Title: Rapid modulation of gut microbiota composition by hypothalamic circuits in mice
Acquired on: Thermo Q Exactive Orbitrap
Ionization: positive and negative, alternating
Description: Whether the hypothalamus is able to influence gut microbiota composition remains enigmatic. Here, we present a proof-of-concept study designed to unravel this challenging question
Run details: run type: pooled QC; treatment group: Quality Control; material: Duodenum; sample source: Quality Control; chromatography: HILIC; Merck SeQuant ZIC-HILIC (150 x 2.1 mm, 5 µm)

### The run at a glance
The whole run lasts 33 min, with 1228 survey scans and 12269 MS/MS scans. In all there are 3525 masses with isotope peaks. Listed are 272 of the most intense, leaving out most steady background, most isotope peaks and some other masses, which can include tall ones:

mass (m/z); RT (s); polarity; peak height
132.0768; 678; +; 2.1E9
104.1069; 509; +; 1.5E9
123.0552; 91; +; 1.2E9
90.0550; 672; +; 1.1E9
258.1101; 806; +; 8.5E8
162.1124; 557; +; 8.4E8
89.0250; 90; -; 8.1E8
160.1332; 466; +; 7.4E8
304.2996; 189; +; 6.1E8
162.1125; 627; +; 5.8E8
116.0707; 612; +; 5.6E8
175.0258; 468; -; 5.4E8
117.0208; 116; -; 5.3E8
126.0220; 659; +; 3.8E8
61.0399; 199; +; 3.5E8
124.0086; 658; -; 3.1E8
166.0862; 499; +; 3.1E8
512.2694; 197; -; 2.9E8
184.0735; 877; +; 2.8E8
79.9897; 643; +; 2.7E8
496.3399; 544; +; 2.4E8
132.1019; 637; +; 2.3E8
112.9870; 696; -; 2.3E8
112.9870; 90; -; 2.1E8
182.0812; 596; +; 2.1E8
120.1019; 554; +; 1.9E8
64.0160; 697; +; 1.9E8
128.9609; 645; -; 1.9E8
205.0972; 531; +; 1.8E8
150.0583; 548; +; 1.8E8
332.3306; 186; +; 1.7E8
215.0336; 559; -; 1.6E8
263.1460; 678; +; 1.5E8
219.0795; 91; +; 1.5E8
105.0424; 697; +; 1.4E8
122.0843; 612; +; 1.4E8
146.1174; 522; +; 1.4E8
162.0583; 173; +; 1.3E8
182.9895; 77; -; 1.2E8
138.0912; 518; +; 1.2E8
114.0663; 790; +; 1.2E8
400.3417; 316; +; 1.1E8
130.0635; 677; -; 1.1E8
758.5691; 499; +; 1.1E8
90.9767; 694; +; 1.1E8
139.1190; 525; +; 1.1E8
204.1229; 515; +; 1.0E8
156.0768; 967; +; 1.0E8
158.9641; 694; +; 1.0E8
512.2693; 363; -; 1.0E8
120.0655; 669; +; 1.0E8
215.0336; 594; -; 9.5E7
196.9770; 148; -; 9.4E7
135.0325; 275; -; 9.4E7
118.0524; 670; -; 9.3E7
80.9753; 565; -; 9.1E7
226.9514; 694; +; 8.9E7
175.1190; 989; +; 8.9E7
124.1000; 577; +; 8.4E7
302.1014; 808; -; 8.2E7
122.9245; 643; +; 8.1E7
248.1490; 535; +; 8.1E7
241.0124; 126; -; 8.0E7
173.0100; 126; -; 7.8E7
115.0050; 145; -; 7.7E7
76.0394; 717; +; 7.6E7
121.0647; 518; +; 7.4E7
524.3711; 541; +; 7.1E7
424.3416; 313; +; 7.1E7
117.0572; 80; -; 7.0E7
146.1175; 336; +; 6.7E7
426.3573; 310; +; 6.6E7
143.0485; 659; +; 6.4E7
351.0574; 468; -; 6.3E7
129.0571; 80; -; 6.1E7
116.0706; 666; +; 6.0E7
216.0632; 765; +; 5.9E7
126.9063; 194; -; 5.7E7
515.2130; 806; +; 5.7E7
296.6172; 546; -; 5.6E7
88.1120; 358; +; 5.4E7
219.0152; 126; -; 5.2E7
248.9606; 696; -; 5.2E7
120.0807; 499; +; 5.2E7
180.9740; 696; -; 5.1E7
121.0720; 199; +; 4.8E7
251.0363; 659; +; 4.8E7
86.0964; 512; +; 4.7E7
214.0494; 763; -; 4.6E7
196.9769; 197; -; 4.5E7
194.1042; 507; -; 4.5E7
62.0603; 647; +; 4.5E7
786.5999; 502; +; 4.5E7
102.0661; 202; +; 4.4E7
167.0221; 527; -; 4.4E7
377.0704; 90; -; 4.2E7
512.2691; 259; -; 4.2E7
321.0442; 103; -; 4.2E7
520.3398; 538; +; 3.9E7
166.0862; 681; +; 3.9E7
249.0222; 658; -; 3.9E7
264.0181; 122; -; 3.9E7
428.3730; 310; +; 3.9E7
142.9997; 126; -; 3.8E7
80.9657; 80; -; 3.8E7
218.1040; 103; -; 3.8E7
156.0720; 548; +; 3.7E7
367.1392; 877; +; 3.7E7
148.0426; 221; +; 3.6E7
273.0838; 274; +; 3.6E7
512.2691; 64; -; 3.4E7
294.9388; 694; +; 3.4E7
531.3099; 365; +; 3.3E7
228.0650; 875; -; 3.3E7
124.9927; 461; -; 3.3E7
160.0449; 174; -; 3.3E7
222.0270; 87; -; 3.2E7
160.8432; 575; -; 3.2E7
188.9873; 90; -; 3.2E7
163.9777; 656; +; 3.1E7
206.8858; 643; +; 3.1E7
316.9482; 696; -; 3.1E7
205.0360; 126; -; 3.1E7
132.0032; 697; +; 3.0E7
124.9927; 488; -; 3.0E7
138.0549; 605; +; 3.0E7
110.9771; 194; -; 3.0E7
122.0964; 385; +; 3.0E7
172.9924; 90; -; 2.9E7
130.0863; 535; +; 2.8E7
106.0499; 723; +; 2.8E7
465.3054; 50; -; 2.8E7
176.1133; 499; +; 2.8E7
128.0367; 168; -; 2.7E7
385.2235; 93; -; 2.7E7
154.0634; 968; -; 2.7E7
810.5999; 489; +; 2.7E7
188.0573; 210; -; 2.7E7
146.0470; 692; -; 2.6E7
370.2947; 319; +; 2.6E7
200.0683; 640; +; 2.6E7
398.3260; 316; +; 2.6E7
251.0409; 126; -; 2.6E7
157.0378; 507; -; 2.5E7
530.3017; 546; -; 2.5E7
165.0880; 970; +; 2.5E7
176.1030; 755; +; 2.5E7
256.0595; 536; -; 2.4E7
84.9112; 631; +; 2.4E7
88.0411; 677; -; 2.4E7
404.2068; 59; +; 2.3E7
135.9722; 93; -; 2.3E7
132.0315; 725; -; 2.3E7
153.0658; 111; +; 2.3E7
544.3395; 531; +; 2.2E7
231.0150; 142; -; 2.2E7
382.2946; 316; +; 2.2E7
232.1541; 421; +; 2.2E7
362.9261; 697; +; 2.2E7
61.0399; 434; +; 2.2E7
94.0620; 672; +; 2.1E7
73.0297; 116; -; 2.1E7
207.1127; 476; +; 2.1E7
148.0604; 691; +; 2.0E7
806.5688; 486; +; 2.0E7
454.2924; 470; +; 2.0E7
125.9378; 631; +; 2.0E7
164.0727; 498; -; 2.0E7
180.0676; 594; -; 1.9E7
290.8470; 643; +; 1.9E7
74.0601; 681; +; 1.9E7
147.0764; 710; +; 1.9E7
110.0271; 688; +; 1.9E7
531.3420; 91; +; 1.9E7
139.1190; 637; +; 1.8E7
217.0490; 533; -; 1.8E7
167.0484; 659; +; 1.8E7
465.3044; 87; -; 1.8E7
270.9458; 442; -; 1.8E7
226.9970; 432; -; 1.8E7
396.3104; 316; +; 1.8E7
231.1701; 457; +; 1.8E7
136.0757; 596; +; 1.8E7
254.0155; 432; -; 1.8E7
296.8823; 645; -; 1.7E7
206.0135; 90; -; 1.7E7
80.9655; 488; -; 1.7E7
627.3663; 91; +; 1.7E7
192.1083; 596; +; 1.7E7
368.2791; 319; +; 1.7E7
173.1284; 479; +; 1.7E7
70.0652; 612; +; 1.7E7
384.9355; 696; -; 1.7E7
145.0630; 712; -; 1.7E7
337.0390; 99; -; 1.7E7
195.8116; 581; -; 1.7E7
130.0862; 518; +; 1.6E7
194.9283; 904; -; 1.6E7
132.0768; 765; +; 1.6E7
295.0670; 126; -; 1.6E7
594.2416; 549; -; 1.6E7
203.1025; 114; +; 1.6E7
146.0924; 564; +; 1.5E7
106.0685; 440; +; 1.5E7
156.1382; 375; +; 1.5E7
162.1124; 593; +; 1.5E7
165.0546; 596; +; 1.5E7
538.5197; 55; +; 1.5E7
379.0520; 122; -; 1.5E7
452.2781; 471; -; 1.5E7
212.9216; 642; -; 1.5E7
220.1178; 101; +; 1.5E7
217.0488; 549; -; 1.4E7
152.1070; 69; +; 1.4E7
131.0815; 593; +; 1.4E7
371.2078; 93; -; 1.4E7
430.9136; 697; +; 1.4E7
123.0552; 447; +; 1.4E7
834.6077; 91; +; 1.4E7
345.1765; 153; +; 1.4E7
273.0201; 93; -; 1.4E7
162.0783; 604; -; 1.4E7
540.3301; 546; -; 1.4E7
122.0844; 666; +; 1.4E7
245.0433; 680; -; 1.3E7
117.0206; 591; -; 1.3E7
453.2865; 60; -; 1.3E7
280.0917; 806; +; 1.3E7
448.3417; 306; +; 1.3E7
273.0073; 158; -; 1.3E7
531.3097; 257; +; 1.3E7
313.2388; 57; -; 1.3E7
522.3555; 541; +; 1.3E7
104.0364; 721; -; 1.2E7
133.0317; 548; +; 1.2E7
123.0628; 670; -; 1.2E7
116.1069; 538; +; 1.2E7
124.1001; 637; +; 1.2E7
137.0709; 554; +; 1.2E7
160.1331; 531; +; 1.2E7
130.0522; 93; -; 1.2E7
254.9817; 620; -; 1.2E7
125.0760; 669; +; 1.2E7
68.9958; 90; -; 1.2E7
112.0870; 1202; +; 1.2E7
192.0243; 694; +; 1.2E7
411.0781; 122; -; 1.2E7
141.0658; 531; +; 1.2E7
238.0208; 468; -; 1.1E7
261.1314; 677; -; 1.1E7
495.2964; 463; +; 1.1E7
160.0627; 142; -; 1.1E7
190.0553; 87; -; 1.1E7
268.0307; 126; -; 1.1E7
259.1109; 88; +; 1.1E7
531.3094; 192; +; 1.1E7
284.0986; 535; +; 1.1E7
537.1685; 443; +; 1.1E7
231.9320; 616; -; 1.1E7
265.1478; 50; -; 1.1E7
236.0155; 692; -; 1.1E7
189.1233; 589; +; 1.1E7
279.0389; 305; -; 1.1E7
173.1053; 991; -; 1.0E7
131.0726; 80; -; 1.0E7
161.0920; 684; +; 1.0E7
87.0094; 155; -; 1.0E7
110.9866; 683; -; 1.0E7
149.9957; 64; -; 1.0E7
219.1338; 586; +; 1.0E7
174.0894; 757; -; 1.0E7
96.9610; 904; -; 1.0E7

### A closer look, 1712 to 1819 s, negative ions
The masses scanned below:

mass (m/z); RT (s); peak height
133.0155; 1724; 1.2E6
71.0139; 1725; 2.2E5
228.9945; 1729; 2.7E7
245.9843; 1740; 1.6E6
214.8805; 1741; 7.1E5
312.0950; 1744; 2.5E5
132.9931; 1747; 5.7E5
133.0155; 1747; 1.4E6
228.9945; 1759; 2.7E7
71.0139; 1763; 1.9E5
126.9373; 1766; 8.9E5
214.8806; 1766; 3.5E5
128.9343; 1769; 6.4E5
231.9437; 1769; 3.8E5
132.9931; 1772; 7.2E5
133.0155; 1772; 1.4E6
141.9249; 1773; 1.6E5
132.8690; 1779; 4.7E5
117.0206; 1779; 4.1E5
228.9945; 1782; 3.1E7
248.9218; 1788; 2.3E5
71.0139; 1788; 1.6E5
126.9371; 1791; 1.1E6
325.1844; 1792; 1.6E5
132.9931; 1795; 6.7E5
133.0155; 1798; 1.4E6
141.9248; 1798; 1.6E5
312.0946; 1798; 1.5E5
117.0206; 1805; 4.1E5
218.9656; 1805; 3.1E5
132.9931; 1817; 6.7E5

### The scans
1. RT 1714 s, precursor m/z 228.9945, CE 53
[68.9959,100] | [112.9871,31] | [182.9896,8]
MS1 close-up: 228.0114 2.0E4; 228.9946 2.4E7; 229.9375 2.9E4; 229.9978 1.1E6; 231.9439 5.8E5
Best ion formula, uncertain: C4H3F6O4-. Confidence 0.84.
Peaks: 68.9959 CF3- (C3H3F3O4 lost); 182.9896 C3HF6O2- (CH2O2 lost)

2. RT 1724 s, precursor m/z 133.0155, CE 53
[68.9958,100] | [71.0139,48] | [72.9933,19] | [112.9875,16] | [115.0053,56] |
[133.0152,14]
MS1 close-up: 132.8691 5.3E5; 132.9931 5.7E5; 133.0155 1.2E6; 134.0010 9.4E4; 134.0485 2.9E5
Best ion formula, uncertain: C5HN4O-. A better scan would help confirm this.

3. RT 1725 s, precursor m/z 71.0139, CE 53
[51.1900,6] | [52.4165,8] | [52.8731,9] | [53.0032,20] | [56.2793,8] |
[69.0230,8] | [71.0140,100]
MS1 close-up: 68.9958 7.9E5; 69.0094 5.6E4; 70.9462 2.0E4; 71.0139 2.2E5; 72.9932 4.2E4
C3H3O2-; most likely C3H4O2 as [M-H]-. No structure assigned.

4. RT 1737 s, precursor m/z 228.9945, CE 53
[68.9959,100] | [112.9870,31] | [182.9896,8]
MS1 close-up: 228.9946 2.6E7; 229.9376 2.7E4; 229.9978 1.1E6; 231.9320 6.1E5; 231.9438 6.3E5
Best ion formula, uncertain: C4H3F6O4-. Confidence 0.84.
Peaks: 68.9959 CF3- (C3H3F3O4 lost); 182.9896 C3HF6O2- (CH2O2 lost)

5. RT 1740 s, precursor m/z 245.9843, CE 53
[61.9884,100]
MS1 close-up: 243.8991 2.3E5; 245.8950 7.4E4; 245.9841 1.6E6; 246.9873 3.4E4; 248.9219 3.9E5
Candidate ion formulas, none certain: C4H9NO7PS- 0.77. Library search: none.

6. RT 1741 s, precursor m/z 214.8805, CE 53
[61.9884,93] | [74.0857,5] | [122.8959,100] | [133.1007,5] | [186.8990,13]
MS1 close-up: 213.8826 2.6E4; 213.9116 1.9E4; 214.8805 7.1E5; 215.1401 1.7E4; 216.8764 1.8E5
Likely inorganic or metal-containing ion. Confidence 0.80.

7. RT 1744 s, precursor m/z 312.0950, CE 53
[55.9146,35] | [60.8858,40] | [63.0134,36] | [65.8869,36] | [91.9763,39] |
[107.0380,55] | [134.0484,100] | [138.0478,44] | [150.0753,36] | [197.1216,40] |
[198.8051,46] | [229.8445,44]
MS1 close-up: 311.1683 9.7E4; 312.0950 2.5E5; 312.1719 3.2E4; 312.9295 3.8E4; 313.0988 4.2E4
Best ion formula, uncertain: C11H14N5O6-. A better scan would help confirm this. Much of the strong signal is not assigned to this ion.

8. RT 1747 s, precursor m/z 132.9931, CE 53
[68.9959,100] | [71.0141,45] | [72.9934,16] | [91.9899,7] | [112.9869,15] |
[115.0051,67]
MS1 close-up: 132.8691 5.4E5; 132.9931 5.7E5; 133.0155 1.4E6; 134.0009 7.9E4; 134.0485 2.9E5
Low-mass fragments fit 71.0141 C3H3O2-. Formula: undetermined. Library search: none. The spectrum may be mixed.

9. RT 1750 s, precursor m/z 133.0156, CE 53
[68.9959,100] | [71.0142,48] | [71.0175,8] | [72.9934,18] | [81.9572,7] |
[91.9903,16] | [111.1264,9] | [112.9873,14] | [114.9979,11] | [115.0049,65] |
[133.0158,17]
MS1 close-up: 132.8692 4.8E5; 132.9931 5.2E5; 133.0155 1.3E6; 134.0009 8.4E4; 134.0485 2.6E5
Best ion formula, uncertain: C5HN4O-. A better scan would help confirm this. Much of the strong signal is not assigned to this ion.

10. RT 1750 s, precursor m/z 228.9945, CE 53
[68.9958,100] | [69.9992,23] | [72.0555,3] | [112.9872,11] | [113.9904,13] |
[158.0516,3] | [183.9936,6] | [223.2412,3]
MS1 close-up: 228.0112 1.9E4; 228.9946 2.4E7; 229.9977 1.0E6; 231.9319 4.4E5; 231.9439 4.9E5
Ion formula C4H3F6O4-; adduct and structure open. Confidence 0.97. Likely class: Organooxygen compounds. A better scan would help confirm this.
Peaks: 68.9958 CF3- (C3H3F3O4 lost)

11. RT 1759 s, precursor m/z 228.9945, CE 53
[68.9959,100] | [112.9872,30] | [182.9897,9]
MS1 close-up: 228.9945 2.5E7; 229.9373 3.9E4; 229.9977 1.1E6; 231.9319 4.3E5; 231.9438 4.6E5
Best ion formula, uncertain: C4H3F6O4-. Confidence 0.84.
Peaks: 68.9959 CF3- (C3H3F3O4 lost); 182.9897 C3HF6O2- (CH2O2 lost)

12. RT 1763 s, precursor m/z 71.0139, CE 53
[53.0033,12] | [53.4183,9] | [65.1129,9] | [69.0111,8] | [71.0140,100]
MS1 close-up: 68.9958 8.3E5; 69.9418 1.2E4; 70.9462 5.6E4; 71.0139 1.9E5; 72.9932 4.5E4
Ion formula C3H3O2-; adduct and structure open. A better scan would help confirm this.

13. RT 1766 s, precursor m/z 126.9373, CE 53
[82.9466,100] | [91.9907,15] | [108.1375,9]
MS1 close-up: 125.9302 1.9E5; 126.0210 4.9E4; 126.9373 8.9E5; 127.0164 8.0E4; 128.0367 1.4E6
Likely inorganic or metal-containing ion. A better scan would help confirm this. Confidence 0.78.

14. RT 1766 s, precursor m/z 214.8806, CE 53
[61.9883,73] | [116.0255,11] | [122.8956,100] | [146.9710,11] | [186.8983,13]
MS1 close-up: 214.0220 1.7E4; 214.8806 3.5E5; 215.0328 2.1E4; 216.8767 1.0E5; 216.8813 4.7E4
Likely inorganic or metal-containing ion. Confidence 0.80.

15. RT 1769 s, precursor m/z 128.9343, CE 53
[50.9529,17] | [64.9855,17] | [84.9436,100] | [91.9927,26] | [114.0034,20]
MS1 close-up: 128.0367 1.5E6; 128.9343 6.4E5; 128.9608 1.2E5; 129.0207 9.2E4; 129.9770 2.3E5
Likely inorganic or metal-containing ion. Confidence 0.80.

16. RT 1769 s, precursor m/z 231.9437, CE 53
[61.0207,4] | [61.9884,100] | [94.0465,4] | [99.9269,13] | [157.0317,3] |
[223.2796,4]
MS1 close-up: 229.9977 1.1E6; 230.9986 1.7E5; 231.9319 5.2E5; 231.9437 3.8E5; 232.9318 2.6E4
Likely inorganic or metal-containing ion. A better scan would help confirm this. Confidence 0.78. The spectrum may be mixed.

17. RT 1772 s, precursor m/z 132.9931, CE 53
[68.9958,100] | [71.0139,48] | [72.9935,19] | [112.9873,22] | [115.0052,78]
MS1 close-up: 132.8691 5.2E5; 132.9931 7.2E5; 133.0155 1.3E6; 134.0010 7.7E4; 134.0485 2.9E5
Low-mass fragments fit 71.0139 C3H3O2-. Formula: undetermined. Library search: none. The spectrum may be mixed.

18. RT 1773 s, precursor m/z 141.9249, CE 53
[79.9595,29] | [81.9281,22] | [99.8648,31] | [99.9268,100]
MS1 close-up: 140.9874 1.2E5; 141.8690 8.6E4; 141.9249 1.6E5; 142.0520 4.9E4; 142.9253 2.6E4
Likely inorganic or metal-containing ion. Confidence 0.65.

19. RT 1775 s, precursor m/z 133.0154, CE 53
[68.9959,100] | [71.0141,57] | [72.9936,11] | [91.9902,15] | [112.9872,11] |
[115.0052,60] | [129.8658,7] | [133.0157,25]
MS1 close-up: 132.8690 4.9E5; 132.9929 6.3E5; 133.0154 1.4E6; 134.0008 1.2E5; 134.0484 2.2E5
Best ion formula, uncertain: C5HN4O-. A better scan would help confirm this. Much of the strong signal is not assigned to this ion.

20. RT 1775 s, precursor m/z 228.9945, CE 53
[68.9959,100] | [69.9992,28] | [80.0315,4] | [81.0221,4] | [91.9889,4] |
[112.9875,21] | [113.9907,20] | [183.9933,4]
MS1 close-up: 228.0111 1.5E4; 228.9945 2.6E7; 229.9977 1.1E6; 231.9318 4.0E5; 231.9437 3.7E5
Ion formula C4H3F6O4-; adduct and structure open. Confidence 0.97. Likely class: Organooxygen compounds. A better scan would help confirm this.
Peaks: 68.9959 CF3- (C3H3F3O4 lost)

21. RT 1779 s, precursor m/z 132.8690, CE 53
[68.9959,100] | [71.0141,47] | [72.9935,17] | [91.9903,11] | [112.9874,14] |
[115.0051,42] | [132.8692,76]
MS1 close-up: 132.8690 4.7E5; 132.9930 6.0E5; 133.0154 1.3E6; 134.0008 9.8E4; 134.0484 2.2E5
Formula: undetermined. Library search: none. The spectrum may be mixed.

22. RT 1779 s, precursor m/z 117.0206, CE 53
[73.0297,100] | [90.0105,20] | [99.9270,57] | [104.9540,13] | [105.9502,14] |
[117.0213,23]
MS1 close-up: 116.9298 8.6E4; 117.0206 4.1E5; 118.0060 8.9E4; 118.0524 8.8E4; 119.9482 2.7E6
Likely inorganic or metal-containing ion. A better scan would help confirm this. Confidence 0.78.

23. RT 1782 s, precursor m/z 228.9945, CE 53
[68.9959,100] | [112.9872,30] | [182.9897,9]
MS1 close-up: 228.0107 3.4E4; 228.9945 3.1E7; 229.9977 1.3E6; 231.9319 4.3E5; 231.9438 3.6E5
Best ion formula, uncertain: C4H3F6O4-. Confidence 0.84.
Peaks: 68.9959 CF3- (C3H3F3O4 lost); 182.9897 C3HF6O2- (CH2O2 lost)

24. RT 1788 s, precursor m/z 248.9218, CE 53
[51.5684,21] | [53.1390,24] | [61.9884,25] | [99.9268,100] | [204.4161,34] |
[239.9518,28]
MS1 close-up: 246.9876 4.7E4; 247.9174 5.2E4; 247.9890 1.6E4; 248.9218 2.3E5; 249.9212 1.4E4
Likely inorganic or metal-containing ion. A better scan would help confirm this. Confidence 0.78.

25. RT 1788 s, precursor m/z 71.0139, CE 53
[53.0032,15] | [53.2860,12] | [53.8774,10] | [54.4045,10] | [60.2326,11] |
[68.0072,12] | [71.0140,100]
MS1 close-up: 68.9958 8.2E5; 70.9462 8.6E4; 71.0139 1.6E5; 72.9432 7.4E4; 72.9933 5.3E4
Best ion formula, uncertain: C3H3O2-. A better scan would help confirm this.

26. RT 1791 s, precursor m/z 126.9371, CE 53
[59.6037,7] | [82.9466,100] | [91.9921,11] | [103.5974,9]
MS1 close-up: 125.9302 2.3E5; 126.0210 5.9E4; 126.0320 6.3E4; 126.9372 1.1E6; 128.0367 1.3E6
Likely inorganic or metal-containing ion. A better scan would help confirm this. Confidence 0.77.

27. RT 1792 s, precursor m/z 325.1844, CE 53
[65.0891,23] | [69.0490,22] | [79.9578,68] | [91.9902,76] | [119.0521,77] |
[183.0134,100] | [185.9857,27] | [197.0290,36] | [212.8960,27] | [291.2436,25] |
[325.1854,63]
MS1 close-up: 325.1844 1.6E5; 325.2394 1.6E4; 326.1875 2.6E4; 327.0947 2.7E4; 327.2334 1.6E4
Ion formula C18H29O3S-; adduct and structure open. A better scan would help confirm this.

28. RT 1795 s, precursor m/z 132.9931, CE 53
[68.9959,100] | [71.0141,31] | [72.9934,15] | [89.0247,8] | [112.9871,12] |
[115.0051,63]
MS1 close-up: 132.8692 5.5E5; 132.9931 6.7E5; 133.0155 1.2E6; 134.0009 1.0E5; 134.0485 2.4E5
Low-mass fragments fit 71.0141 C3H3O2-. Formula: undetermined. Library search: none. The spectrum may be mixed.

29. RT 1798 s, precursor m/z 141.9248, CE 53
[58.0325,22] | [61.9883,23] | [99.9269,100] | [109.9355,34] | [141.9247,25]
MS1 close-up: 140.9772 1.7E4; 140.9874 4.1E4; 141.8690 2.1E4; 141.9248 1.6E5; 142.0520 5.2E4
Likely inorganic or metal-containing ion. A better scan would help confirm this. Confidence 0.78.

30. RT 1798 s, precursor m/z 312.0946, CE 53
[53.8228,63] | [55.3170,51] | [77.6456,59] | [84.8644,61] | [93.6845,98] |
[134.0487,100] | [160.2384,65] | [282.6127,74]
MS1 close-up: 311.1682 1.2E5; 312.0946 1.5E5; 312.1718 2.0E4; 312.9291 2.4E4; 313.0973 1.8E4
Best ion formula, uncertain: C11H14N5O6-. A better scan would help confirm this. Much of the strong signal is not assigned to this ion.

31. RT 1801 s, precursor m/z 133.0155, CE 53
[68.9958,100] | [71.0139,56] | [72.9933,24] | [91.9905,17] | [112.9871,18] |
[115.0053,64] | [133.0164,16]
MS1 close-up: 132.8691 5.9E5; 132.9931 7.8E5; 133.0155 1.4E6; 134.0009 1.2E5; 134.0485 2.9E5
Best ion formula, uncertain: C5HN4O-. A better scan would help confirm this. The spectrum may be mixed.

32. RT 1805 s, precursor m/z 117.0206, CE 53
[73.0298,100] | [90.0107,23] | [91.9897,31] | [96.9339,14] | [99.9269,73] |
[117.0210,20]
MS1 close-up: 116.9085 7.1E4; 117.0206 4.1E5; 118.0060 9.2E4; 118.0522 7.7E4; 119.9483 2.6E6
Mass differences fit HCN to 90.0107, CO2 to 73.0298. Low-mass fragments fit 73.0298 C3H5O2-. Formula: undetermined. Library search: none.

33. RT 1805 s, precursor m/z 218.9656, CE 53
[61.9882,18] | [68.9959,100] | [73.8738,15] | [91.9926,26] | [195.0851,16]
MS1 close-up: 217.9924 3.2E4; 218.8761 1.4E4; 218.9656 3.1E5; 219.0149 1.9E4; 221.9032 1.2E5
Best ion formula, uncertain: C3H2ClF6O2-. A better scan would help confirm this. Confidence 0.83.
Peaks: 68.9959 CF3- (C2H2ClF3O2 lost)

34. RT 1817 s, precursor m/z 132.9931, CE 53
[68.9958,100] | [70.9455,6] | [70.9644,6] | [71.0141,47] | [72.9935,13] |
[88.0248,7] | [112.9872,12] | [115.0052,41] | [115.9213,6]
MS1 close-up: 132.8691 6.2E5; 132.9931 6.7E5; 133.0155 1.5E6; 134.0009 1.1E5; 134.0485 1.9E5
Low-mass fragments fit 71.0141 C3H3O2-. Formula: undetermined. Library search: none. The spectrum may be mixed.

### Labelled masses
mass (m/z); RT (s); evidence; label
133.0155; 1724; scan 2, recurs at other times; tentatively C5HN4O- (perhaps background, or a peak's tail)
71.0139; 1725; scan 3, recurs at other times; probably C3H4O2 [M-H]- (perhaps background, or a peak's tail)
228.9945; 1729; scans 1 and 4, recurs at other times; tentatively C4H3F6O4- (perhaps background, or a peak's tail)
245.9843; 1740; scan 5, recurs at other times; unlabelled (perhaps background, or a peak's tail)
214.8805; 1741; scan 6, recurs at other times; probably an inorganic or metal-containing ion (perhaps background, or a peak's tail)
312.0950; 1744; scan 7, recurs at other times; tentatively C11H14N5O6- (the spectrum may be mixed) (perhaps background, or a peak's tail)
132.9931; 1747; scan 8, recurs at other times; unlabelled (perhaps background, or a peak's tail)
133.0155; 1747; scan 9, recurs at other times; tentatively C5HN4O- (the spectrum may be mixed) (perhaps background, or a peak's tail)
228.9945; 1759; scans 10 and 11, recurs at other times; probably C4H3F6O4- (perhaps background, or a peak's tail)
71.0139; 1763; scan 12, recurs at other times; probably C3H3O2- (perhaps background, or a peak's tail)
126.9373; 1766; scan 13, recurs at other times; probably an inorganic or metal-containing ion (perhaps background, or a peak's tail)
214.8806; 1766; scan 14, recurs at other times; probably an inorganic or metal-containing ion (perhaps background, or a peak's tail)
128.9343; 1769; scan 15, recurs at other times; probably an inorganic or metal-containing ion (perhaps background, or a peak's tail)
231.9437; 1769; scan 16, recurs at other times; probably an inorganic or metal-containing ion (perhaps background, or a peak's tail)
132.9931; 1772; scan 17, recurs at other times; unlabelled (perhaps background, or a peak's tail)
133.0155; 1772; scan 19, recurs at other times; tentatively C5HN4O- (the spectrum may be mixed) (perhaps background, or a peak's tail)
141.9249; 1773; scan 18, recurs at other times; probably an inorganic or metal-containing ion (perhaps background, or a peak's tail)
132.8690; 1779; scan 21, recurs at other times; unlabelled (perhaps background, or a peak's tail)
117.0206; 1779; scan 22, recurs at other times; probably an inorganic or metal-containing ion (perhaps background, or a peak's tail)
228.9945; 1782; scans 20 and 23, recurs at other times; probably C4H3F6O4- (perhaps background, or a peak's tail)
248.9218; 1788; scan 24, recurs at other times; probably an inorganic or metal-containing ion (perhaps background, or a peak's tail)
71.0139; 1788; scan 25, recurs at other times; tentatively C3H3O2- (perhaps background, or a peak's tail)
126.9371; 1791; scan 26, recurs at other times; probably an inorganic or metal-containing ion (perhaps background, or a peak's tail)
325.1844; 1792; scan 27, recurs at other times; probably C18H29O3S- (perhaps background, or a peak's tail)
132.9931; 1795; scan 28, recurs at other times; unlabelled (perhaps background, or a peak's tail)
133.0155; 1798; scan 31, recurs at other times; tentatively C5HN4O- (the spectrum may be mixed) (perhaps background, or a peak's tail)
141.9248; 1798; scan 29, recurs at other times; probably an inorganic or metal-containing ion (perhaps background, or a peak's tail)
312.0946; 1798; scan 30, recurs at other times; tentatively C11H14N5O6- (the spectrum may be mixed) (perhaps background, or a peak's tail)
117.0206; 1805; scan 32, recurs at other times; unlabelled (perhaps background, or a peak's tail)
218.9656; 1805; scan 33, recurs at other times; tentatively C3H2ClF6O2- (perhaps background, or a peak's tail)
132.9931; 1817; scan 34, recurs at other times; unlabelled (perhaps background, or a peak's tail)